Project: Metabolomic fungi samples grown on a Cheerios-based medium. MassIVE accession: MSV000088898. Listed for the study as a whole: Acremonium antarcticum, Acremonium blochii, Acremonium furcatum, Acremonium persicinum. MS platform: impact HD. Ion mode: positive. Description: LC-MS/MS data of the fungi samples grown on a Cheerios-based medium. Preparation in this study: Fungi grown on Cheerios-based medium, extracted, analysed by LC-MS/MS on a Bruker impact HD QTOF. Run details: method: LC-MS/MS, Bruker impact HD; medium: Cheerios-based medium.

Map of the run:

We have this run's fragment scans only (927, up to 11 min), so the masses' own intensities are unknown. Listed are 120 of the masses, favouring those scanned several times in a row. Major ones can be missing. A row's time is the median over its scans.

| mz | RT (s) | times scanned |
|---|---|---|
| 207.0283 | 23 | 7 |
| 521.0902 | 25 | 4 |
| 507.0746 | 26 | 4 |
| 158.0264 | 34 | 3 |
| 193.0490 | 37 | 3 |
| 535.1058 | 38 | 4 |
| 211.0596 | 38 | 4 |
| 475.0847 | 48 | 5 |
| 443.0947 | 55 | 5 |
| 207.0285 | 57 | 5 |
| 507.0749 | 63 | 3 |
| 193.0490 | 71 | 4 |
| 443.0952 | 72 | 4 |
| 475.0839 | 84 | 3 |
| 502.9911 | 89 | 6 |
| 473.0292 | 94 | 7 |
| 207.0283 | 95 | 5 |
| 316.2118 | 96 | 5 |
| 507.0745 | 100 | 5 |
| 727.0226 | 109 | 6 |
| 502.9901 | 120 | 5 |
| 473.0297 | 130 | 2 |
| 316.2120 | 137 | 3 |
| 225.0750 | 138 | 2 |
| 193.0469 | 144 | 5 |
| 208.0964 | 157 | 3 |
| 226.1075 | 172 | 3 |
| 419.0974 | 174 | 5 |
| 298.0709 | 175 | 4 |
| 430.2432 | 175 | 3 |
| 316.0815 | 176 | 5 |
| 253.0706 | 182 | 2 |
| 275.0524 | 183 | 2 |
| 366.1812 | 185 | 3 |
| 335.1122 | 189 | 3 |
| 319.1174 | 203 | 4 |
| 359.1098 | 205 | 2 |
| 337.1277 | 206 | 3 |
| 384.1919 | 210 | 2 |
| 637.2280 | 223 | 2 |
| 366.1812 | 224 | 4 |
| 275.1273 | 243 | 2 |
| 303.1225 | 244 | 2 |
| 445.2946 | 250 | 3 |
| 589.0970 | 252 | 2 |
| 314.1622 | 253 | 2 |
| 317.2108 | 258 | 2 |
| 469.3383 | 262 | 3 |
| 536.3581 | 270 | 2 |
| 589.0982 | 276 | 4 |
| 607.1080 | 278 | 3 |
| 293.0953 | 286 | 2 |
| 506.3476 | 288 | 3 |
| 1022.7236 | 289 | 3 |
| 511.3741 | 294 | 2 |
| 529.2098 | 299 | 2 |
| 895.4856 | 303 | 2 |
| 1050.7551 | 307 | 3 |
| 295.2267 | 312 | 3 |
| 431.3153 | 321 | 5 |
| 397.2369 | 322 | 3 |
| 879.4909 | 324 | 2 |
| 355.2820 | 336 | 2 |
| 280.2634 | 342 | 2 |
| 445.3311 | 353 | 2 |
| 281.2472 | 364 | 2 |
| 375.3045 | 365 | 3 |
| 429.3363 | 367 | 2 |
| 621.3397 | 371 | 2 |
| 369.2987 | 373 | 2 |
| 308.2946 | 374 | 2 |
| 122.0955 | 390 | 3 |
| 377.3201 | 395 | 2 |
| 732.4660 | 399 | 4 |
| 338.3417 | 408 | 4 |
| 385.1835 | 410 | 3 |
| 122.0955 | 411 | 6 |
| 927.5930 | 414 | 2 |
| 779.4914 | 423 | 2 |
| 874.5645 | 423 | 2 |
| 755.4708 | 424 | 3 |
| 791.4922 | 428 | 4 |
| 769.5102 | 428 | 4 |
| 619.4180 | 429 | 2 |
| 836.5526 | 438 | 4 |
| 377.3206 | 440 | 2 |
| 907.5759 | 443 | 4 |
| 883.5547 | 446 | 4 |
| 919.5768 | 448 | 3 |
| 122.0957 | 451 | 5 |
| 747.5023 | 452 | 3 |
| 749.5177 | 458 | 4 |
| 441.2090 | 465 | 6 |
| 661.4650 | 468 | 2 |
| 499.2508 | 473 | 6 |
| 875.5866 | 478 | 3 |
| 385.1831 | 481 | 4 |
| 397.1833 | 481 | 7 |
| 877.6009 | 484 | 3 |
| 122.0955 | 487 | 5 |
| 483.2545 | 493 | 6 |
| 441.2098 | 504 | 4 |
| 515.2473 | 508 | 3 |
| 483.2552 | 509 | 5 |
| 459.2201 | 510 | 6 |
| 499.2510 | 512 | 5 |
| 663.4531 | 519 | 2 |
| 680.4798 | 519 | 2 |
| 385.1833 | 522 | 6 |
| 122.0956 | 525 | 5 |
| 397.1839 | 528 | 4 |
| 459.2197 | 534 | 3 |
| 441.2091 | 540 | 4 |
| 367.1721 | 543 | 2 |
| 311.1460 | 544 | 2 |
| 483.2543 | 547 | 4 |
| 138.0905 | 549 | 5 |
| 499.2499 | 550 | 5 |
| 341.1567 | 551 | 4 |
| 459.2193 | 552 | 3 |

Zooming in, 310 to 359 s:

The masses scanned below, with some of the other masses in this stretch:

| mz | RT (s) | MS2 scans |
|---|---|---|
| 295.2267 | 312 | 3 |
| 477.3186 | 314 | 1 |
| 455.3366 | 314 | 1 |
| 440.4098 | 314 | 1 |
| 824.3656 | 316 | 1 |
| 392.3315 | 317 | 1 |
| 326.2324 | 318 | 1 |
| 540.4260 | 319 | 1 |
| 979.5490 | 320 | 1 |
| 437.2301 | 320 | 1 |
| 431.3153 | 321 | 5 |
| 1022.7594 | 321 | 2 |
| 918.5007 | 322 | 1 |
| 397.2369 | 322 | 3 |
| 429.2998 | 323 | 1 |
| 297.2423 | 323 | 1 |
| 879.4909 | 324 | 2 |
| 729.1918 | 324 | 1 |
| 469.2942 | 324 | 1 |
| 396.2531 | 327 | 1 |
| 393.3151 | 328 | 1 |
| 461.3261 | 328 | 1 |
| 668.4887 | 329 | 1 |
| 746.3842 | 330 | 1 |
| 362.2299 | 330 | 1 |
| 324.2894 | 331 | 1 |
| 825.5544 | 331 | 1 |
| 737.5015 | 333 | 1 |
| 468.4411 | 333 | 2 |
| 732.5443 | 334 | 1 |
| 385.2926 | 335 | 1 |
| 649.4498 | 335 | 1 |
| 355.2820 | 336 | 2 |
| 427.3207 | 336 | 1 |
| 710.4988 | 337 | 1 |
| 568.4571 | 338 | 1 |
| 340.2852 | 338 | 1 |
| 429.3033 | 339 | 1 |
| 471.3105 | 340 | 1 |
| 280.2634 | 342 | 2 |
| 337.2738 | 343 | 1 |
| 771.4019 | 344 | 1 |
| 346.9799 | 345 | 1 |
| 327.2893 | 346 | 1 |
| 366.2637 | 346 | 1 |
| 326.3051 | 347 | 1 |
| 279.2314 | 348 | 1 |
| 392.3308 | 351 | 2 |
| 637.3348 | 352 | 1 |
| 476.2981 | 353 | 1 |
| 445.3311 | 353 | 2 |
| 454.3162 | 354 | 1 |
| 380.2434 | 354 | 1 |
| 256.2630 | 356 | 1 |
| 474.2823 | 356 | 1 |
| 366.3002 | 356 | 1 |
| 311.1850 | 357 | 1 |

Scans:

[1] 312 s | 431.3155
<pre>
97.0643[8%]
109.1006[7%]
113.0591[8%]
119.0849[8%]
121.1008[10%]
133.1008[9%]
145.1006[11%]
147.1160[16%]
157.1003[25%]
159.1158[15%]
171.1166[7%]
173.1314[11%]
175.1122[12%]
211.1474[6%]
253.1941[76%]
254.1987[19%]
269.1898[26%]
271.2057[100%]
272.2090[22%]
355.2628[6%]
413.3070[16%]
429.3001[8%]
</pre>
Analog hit: diosgenin | CC1CCC2(OC1)OC1CC3C4CC=C5CC(O)CCC5(C)C4CCC3(C)C1C2C | [M+H]+ | delta +15.9949 | +O. So [M+H]+ of C27H42O4. Probably an extra oxygen (hydroxylated or oxidized form); the site is not known. The link is tentative.
Peak formulas, by exact mass:
  m/z 97.0643 C6H9O+
  m/z 109.1006 C8H13+
  m/z 119.0849 C9H11+
  m/z 121.1008 C9H13+
  m/z 133.1008 C10H13+
  m/z 145.1006 C11H13+
  m/z 147.1160 C11H15+
  m/z 157.1003 C12H13+
  m/z 159.1158 C12H15+
  m/z 171.1166 C13H15+
  m/z 173.1314 C13H17+
  m/z 211.1474 C16H19+
  m/z 253.1941 C19H25+
  m/z 269.1898 C19H25O+
  m/z 271.2057 C19H27O+

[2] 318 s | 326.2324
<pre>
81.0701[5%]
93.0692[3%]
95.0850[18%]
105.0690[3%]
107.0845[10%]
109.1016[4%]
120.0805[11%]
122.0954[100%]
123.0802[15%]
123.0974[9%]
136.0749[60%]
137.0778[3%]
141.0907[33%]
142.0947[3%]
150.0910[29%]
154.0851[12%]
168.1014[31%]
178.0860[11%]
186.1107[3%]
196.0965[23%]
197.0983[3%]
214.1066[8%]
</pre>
C18H32NO4+; most likely C18H31NO4 as [M+H]+. No structure assigned.
Peak formulas, by exact mass:
  m/z 81.0701 C6H9+
  m/z 95.0850 C7H11+
  m/z 107.0845 C8H11+
  m/z 120.0805 C8H10N+
  m/z 122.0954 C8H12N+
  m/z 123.0802 C8H11O+
  m/z 136.0749 C8H10NO+
  m/z 141.0907 C8H13O2+
  m/z 150.0910 C9H12NO+
  m/z 154.0851 C8H12NO2+
  m/z 168.1014 C9H14NO2+
  m/z 178.0860 C10H12NO2+
  m/z 196.0965 C10H14NO3+
  m/z 214.1066 C10H16NO4+

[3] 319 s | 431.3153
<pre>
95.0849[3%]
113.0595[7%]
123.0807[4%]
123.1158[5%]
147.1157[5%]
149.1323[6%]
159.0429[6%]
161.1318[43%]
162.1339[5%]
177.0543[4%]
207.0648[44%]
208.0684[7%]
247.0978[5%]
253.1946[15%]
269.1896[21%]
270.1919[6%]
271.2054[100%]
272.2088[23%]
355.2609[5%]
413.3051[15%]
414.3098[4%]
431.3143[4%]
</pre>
Composition C27H43O4+; not identified further. Likely class: Steroids and steroid derivatives.
Peak formulas, by exact mass:
  m/z 113.0595 C6H9O2+
  m/z 123.0807 C8H11O+
  m/z 123.1158 C9H15+
  m/z 147.1157 C11H15+
  m/z 149.1323 C11H17+
  m/z 159.0429 C10H7O2+
  m/z 161.1318 C12H17+
  m/z 177.0543 C10H9O3+
  m/z 207.0648 C11H11O4+
  m/z 253.1946 C19H25+
  m/z 269.1896 C19H25O+
  m/z 271.2054 C19H27O+
  m/z 355.2609 C24H35O2+
  m/z 413.3051 C27H41O3+

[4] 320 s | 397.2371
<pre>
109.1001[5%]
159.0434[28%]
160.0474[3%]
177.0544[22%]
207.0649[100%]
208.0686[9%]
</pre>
Composition C25H33O4+; not identified further.
Peak formulas, by exact mass:
  m/z 109.1001 C8H13+
  m/z 159.0434 C10H7O2+
  m/z 177.0544 C10H9O3+
  m/z 207.0649 C11H11O4+

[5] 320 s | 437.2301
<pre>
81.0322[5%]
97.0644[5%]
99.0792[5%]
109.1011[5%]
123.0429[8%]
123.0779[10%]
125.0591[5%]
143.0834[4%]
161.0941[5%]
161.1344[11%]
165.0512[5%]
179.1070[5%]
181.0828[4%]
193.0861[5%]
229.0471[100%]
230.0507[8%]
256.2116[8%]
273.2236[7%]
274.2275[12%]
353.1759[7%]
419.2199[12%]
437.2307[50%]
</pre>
Best ion formula, uncertain: C25H34NaO5+.
Peak formulas, by exact mass:
  m/z 81.0322 C5H5O+
  m/z 97.0644 C6H9O+
  m/z 99.0792 C6H11O+
  m/z 109.1011 C8H13+
  m/z 123.0429 C7H7O2+
  m/z 123.0779 C6H12NaO+
  m/z 125.0591 C7H9O2+
  m/z 161.0941 C9H14NaO+
  m/z 165.0512 C7H10NaO3+
  m/z 181.0828 C8H14NaO3+
  m/z 193.0861 C11H13O3+
  m/z 229.0471 C11H10NaO4+
  m/z 274.2275 C19H30O+•
  m/z 437.2307 C25H34NaO5+ (precursor)

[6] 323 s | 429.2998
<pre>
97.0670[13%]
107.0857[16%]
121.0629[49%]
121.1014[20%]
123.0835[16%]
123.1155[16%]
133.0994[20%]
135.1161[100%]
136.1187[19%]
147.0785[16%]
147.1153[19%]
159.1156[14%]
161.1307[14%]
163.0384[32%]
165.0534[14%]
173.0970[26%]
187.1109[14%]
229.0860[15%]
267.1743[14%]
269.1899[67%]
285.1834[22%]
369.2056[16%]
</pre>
Composition C27H41O4+; not identified further.
Peak formulas, by exact mass:
  m/z 107.0857 C8H11+
  m/z 121.1014 C9H13+
  m/z 123.1155 C9H15+
  m/z 135.1161 C10H15+
  m/z 147.1153 C11H15+
  m/z 159.1156 C12H15+
  m/z 163.0384 C9H7O3+
  m/z 165.0534 C9H9O3+
  m/z 187.1109 C13H15O+
  m/z 229.0860 C14H13O3+
  m/z 267.1743 C19H23O+
  m/z 269.1899 C19H25O+
  m/z 285.1834 C19H25O2+

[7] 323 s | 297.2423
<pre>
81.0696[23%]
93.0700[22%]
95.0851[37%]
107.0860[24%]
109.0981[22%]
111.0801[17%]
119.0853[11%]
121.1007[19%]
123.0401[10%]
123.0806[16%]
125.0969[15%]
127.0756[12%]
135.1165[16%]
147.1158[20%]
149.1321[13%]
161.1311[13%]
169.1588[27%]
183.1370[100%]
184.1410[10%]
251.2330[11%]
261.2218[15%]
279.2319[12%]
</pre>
Composition C18H33O3+; not identified further.
Peak formulas, by exact mass:
  m/z 81.0696 C6H9+
  m/z 93.0700 C7H9+
  m/z 95.0851 C7H11+
  m/z 107.0860 C8H11+
  m/z 111.0801 C7H11O+
  m/z 119.0853 C9H11+
  m/z 121.1007 C9H13+
  m/z 123.0806 C8H11O+
  m/z 127.0756 C7H11O2+
  m/z 135.1165 C10H15+
  m/z 147.1158 C11H15+
  m/z 149.1321 C11H17+
  m/z 161.1311 C12H17+
  m/z 169.1588 C11H21O+
  m/z 183.1370 C11H19O2+
  m/z 279.2319 C18H31O2+

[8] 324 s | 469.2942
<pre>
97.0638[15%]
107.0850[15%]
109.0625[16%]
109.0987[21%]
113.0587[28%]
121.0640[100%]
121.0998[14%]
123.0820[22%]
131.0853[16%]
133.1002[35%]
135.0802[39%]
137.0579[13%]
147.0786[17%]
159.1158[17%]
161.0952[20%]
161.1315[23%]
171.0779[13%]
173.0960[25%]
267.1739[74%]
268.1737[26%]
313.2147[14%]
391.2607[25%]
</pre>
Best ion formula, uncertain: C29H41O5+. Likely class: Steroids and steroid derivatives.
Possible structures (probability):
  Minabeolide 5, CC(=O)OCC12CCC3C(CCC4=CC(=O)C=CC43C)C1CCC2C(C)C1CCC(C)C(=O)O1 as [M+H]+ 0.14
  COCC1C(=O)OC2CC1(C)OCC2C1CCC2C3CC=C4CC=CC(=O)C4(C)C3CCC12C as [M+H]+ 0.04
  Hydrocortisone cypionate, CC12CCC(=O)C=C1CCC1C2C(O)CC2(C)C1CCC2(O)C(=O)COC(=O)CCC1CCCC1 as [M+H-H2O]+ 0.04
  not listed 0.78
Peak formulas, by exact mass:
  m/z 97.0638 C6H9O+
  m/z 107.0850 C8H11+
  m/z 113.0587 C6H9O2+
  m/z 121.0640 C8H9O+
  m/z 121.0998 C9H13+
  m/z 131.0853 C10H11+
  m/z 133.1002 C10H13+
  m/z 135.0802 C9H11O+
  m/z 159.1158 C12H15+
  m/z 161.0952 C11H13O+
  m/z 161.1315 C12H17+
  m/z 173.0960 C12H13O+
  m/z 267.1739 C19H23O+
  m/z 313.2147 C21H29O2+
  m/z 391.2607 C27H35O2+

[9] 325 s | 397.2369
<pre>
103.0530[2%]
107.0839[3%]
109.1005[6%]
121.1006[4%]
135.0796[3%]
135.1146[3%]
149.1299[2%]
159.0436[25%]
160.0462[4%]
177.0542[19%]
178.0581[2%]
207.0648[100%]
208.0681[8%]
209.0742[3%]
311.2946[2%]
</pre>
Composition C25H33O4+; not identified further.
Peak formulas, by exact mass:
  m/z 109.1005 C8H13+
  m/z 159.0436 C10H7O2+
  m/z 177.0542 C10H9O3+
  m/z 207.0648 C11H11O4+

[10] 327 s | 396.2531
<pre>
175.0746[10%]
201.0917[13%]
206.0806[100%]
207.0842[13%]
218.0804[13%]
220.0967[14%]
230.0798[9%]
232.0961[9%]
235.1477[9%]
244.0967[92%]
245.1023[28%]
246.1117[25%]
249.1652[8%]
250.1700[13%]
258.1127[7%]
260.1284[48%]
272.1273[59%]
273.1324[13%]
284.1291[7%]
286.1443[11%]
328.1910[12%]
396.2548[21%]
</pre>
C25H34NO3+; most likely C25H33NO3 as [M+H]+. No structure assigned.
Peak formulas, by exact mass:
  m/z 175.0746 C11H11O2+
  m/z 206.0806 C11H12NO3+
  m/z 218.0804 C12H12NO3+
  m/z 220.0967 C12H14NO3+
  m/z 230.0798 C13H12NO3+
  m/z 232.0961 C13H14NO3+
  m/z 235.1477 C18H19+
  m/z 244.0967 C14H14NO3+
  m/z 246.1117 C14H16NO3+
  m/z 250.1700 C19H22+•
  m/z 258.1127 C15H16NO3+
  m/z 260.1284 C15H18NO3+
  m/z 272.1273 C16H18NO3+
  m/z 328.1910 C20H26NO3+
  m/z 396.2548 C25H34NO3+ (precursor)

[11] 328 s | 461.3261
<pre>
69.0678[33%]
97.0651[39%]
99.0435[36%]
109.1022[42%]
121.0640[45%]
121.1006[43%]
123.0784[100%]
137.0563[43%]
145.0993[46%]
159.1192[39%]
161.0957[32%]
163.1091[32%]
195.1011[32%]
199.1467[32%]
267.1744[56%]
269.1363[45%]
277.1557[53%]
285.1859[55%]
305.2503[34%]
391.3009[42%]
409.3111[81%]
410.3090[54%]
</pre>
Best ion formula, uncertain: C28H45O5+.

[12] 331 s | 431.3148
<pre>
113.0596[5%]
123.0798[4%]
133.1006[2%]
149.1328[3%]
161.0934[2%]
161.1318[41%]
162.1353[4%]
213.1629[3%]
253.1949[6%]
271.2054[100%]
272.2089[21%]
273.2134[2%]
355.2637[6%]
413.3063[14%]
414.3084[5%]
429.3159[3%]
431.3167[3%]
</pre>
C27H43O4+; most likely C27H42O4 as [M+H]+. No structure assigned. Likely class: Steroids and steroid derivatives.
Peak formulas, by exact mass:
  m/z 113.0596 C6H9O2+
  m/z 161.1318 C12H17+
  m/z 253.1949 C19H25+
  m/z 271.2054 C19H27O+
  m/z 431.3167 C27H43O4+ (precursor)

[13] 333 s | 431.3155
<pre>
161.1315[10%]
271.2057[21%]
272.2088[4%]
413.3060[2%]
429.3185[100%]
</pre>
Composition C27H43O4+; not identified further. This scan alone may not settle the call. Some main peaks are unassigned, so the spectrum may be mixed.

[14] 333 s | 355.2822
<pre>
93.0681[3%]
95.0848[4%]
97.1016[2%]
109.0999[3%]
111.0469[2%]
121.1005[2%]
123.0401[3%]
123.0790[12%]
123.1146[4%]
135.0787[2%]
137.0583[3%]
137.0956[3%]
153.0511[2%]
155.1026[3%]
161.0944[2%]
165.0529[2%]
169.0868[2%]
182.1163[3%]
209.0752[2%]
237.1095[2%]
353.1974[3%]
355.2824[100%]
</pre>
Best ion formula, uncertain: C21H39O4+. This scan alone may not settle the call.

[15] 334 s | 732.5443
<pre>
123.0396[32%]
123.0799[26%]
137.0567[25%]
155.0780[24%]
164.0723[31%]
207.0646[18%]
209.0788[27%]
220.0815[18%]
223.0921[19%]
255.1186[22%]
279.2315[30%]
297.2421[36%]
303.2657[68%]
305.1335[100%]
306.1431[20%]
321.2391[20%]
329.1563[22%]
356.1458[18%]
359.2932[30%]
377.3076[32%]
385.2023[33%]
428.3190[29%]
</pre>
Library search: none. No formula scored well. Small ions: 123.0799 C8H11O+.

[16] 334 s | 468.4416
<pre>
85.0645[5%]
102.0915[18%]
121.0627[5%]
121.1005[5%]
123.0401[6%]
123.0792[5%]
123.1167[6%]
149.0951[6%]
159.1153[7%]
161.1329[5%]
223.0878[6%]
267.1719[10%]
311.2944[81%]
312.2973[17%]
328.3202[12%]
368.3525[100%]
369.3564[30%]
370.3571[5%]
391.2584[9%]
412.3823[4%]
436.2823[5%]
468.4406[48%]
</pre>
[M+H]+ of C29H57NO3; a weak lead is CCCCCCCCCCCCCCCCCC(=O)OCCN1C(C)(C)CC(O)CC1(C)C or something close to it. Likely class: Fatty Acyls.
Peak formulas, by exact mass:
  m/z 85.0645 C5H9O+
  m/z 102.0915 C5H12NO+
  m/z 121.1005 C9H13+
  m/z 123.0792 C8H11O+
  m/z 123.1167 C9H15+
  m/z 149.0951 C10H13O+
  m/z 159.1153 C12H15+
  m/z 161.1329 C12H17+
  m/z 311.2944 C20H39O2+
  m/z 328.3202 C20H42NO2+
  m/z 368.3525 C23H46NO2+
  m/z 468.4406 C29H58NO3+ (precursor)

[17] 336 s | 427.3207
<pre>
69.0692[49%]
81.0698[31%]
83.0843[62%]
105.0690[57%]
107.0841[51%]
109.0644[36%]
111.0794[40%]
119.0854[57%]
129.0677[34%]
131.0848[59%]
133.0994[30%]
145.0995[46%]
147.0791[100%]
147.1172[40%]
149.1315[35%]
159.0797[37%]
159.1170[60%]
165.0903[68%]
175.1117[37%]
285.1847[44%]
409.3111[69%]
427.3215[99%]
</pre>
Composition C28H43O3+; not identified further.
Peak formulas, by exact mass:
  m/z 69.0692 C5H9+
  m/z 81.0698 C6H9+
  m/z 83.0843 C6H11+
  m/z 105.0690 C8H9+
  m/z 109.0644 C7H9O+
  m/z 111.0794 C7H11O+
  m/z 119.0854 C9H11+
  m/z 131.0848 C10H11+
  m/z 147.0791 C10H11O+
  m/z 147.1172 C11H15+
  m/z 149.1315 C11H17+
  m/z 159.0797 C11H11O+
  m/z 159.1170 C12H15+
  m/z 165.0903 C10H13O2+
  m/z 175.1117 C12H15O+
  m/z 285.1847 C19H25O2+
  m/z 427.3215 C28H43O3+ (precursor)

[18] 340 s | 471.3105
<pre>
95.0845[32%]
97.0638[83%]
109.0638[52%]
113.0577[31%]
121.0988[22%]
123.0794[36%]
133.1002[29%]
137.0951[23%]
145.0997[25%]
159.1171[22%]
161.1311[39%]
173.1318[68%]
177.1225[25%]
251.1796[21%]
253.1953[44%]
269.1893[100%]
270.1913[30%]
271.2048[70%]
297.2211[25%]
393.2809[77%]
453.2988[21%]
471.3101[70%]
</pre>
Best ion formula, uncertain: C29H43O5+.
Possible structures for C29H42O5 [M+H]+ (probability):
  minabeolide 8, CC(=O)OC1CC2(C)C(C(C)C3CCC(C)C(=O)O3)CCC2C2CCC3=CC(=O)CCC3(C)C12 0.14
  CC(=O)OC1CCC2(C)C(=CCC3C2CCC2(C)C3CC3OC4(CC(C)CO4)C(=O)C(C)C32)C1 0.05
  CC(=O)OCC12CCC3C(CCC4=CC(=O)CCC43C)C1CCC2C(C)C1CCC(C)C(=O)O1 0.04
  not listed 0.77
Peak formulas, by exact mass:
  m/z 95.0845 C7H11+
  m/z 97.0638 C6H9O+
  m/z 109.0638 C7H9O+
  m/z 123.0794 C8H11O+
  m/z 133.1002 C10H13+
  m/z 137.0951 C9H13O+
  m/z 145.0997 C11H13+
  m/z 159.1171 C12H15+
  m/z 161.1311 C12H17+
  m/z 173.1318 C13H17+
  m/z 251.1796 C19H23+
  m/z 253.1953 C19H25+
  m/z 269.1893 C19H25O+
  m/z 271.2048 C19H27O+
  m/z 297.2211 C21H29O+
  m/z 453.2988 C29H41O4+
  m/z 471.3101 C29H43O5+ (precursor)

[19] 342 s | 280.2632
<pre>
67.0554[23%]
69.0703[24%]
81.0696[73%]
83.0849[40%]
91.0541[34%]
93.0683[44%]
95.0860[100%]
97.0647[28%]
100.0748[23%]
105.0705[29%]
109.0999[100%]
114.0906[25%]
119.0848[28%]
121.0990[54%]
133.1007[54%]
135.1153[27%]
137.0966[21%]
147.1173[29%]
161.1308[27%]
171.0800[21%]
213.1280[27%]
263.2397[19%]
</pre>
Likely the lipid FA 18:2 amide (C18H33NO, [M+H]+). This scan alone may not settle the call.
Peak formulas, by exact mass:
  m/z 69.0703 C5H9+
  m/z 81.0696 C6H9+
  m/z 83.0849 C6H11+
  m/z 91.0541 C7H7+
  m/z 95.0860 C7H11+
  m/z 97.0647 C6H9O+
  m/z 100.0748 C5H10NO+
  m/z 109.0999 C8H13+
  m/z 114.0906 C6H12NO+
  m/z 119.0848 C9H11+
  m/z 133.1007 C10H13+
  m/z 137.0966 C9H13O+
  m/z 147.1173 C11H15+

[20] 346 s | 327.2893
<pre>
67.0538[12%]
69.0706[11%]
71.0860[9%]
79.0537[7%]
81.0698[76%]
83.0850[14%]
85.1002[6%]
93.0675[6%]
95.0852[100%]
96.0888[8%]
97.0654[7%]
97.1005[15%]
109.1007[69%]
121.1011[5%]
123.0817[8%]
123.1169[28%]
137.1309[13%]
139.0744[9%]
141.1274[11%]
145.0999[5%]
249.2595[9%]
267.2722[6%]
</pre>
Tentatively the lipid MG 17:0 (C20H40O4, [M+H-H2O]+).
Peak formulas, by exact mass:
  m/z 67.0538 C5H7+
  m/z 69.0706 C5H9+
  m/z 71.0860 C5H11+
  m/z 79.0537 C6H7+
  m/z 81.0698 C6H9+
  m/z 83.0850 C6H11+
  m/z 85.1002 C6H13+
  m/z 95.0852 C7H11+
  m/z 97.0654 C6H9O+
  m/z 97.1005 C7H13+
  m/z 109.1007 C8H13+
  m/z 121.1011 C9H13+
  m/z 123.1169 C9H15+
  m/z 139.0744 C8H11O2+
  m/z 141.1274 C9H17O+
  m/z 145.0999 C11H13+

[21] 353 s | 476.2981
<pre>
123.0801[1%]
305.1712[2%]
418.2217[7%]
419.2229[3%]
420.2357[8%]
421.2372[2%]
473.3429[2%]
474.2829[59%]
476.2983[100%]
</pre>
Best ion formula, uncertain: C25H43NNaO6+. This scan alone may not settle the call.

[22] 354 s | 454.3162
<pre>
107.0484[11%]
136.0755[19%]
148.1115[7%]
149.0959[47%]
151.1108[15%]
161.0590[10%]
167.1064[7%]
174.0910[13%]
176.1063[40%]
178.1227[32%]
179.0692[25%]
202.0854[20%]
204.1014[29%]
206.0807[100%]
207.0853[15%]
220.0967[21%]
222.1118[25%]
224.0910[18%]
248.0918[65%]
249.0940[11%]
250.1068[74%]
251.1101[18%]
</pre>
Best ion formula, uncertain: C25H44NO6+. Another ion of the same compound would help confirm this.
Peak formulas, by exact mass:
  m/z 107.0484 C7H7O+
  m/z 136.0755 C8H10NO+
  m/z 148.1115 C10H14N+
  m/z 149.0959 C10H13O+
  m/z 151.1108 C10H15O+
  m/z 161.0590 C10H9O2+
  m/z 167.1064 C10H15O2+
  m/z 174.0910 C11H12NO+
  m/z 176.1063 C11H14NO+
  m/z 178.1227 C11H16NO+
  m/z 179.0692 C10H11O3+
  m/z 202.0854 C12H12NO2+
  m/z 204.1014 C12H14NO2+
  m/z 206.0807 C11H12NO3+
  m/z 220.0967 C12H14NO3+
  m/z 222.1118 C12H16NO3+
  m/z 224.0910 C11H14NO4+
  m/z 248.0918 C13H14NO4+

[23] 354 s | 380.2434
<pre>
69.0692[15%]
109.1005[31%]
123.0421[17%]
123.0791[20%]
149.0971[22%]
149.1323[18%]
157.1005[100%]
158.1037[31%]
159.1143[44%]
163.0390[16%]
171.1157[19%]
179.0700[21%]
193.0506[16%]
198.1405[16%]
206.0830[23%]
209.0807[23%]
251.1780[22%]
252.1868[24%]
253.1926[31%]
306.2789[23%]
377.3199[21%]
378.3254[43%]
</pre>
Best ion formula, uncertain: C21H34NO5+.

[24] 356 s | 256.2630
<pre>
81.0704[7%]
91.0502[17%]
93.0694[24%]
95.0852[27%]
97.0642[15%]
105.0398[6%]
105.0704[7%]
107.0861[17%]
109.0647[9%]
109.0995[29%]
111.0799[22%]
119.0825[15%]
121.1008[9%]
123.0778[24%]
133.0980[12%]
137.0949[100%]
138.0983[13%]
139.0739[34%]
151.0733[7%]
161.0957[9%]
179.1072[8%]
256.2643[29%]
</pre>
Composition C16H34NO+; not identified further. This scan alone may not settle the call.

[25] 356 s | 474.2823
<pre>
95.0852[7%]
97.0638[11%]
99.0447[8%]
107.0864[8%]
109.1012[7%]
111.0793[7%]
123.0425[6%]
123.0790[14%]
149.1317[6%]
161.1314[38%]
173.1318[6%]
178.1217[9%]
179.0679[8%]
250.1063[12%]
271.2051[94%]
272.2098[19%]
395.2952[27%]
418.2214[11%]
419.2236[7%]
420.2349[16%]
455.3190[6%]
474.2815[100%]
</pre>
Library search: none. No formula scored well. Small ions: 173.1318 C13H17+, 161.1314 C12H17+, 149.1317 C11H17+, 109.1012 C8H13+, 95.0852 C7H11+.

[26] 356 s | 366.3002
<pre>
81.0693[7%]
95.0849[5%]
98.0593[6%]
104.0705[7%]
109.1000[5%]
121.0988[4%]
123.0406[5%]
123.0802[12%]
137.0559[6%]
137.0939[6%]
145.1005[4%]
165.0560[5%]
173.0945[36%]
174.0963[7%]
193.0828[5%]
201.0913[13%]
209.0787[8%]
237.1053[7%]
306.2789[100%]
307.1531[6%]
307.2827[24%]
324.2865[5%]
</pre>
Composition C22H40NO3+; not identified further. This scan alone may not settle the call.
Peak formulas, by exact mass:
  m/z 81.0693 C6H9+
  m/z 95.0849 C7H11+
  m/z 109.1000 C8H13+
  m/z 123.0802 C8H11O+
  m/z 145.1005 C11H13+
  m/z 173.0945 C12H13O+
  m/z 306.2789 C20H36NO+

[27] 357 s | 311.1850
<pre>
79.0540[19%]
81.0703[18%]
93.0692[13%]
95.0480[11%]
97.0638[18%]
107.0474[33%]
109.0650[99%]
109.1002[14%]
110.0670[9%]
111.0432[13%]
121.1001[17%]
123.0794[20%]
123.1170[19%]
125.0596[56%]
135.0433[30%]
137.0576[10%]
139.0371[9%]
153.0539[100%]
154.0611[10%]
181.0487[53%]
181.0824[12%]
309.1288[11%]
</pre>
C17H27O5+; most likely C17H26O5 as [M+H]+. No structure assigned.
Possible structures for C17H26O5 [M+H]+ (probability):
  CC(C)COC(=O)C1=C(C(=O)OCC(C)C)C2(C)CCC1O2 0.10
  dibutyl 3-oxatricyclo[3.2.1.02,4]octane-6,7-dicarboxylate, CCCCOC(=O)C1C2CC(C3OC23)C1C(=O)OCCCC 0.05
  not listed 0.85
Peak formulas, by exact mass:
  m/z 79.0540 C6H7+
  m/z 81.0703 C6H9+
  m/z 93.0692 C7H9+
  m/z 95.0480 C6H7O+
  m/z 97.0638 C6H9O+
  m/z 109.0650 C7H9O+
  m/z 109.1002 C8H13+
  m/z 111.0432 C6H7O2+
  m/z 121.1001 C9H13+
  m/z 123.0794 C8H11O+
  m/z 123.1170 C9H15+
  m/z 125.0596 C7H9O2+
  m/z 135.0433 C8H7O2+
  m/z 153.0539 C8H9O3+
  m/z 181.0487 C9H9O4+

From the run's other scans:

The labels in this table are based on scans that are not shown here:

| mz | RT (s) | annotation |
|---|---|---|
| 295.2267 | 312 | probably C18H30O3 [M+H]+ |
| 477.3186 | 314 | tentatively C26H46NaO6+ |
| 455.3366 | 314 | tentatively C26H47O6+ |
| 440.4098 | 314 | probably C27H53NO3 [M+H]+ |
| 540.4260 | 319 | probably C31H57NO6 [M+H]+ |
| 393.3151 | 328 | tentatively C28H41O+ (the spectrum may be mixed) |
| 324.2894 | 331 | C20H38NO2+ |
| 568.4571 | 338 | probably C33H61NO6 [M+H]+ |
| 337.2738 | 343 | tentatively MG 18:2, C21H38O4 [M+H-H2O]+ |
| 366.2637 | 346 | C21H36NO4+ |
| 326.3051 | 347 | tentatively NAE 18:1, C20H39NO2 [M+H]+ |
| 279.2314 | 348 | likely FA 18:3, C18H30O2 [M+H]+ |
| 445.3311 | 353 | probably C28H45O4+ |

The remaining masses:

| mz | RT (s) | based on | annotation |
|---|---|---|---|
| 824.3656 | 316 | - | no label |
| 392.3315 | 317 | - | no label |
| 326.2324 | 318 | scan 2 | probably C18H31NO4 [M+H]+ |
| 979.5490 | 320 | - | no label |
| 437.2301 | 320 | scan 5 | tentatively C25H34NaO5+ |
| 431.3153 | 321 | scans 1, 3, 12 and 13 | probably C27H42O4 [M+H]+ |
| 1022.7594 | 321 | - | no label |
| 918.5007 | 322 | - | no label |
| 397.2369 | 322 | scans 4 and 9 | C25H33O4+ |
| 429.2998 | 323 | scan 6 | C27H41O4+ |
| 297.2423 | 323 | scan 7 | C18H33O3+ |
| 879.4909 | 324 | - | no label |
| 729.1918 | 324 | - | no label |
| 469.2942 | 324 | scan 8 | tentatively C29H41O5+ |
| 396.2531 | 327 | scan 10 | probably C25H33NO3 [M+H]+ |
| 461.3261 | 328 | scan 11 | tentatively C28H45O5+ |
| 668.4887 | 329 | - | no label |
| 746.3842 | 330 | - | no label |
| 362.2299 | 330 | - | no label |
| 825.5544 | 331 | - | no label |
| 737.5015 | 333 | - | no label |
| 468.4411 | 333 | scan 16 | tentatively CCCCCCCCCCCCCCCCCC(=O)OCCN1C(C)(C)CC(O)CC1(C)C or an isomer, C29H57NO3 [M+H]+, usually a lab contaminant |
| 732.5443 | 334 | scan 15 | no label |
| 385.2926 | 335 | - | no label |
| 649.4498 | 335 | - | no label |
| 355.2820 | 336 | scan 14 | tentatively C21H39O4+ |
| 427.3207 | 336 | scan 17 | C28H43O3+ |
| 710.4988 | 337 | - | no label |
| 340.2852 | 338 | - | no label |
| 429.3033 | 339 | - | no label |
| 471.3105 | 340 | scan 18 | tentatively C29H43O5+ |
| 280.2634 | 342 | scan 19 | likely FA 18:2 amide, C18H33NO [M+H]+ |
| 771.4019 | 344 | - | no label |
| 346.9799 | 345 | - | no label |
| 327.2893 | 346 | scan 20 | tentatively MG 17:0, C20H40O4 [M+H-H2O]+ |
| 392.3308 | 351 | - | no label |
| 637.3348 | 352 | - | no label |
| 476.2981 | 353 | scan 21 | tentatively C25H43NNaO6+ |
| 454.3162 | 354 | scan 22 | tentatively C25H44NO6+ |
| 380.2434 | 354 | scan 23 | tentatively C21H34NO5+ |
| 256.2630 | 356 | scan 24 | probably C16H34NO+ |
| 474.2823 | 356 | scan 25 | no label |
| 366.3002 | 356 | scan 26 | probably C22H40NO3+ |
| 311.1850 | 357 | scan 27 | probably C17H26O5 [M+H]+ |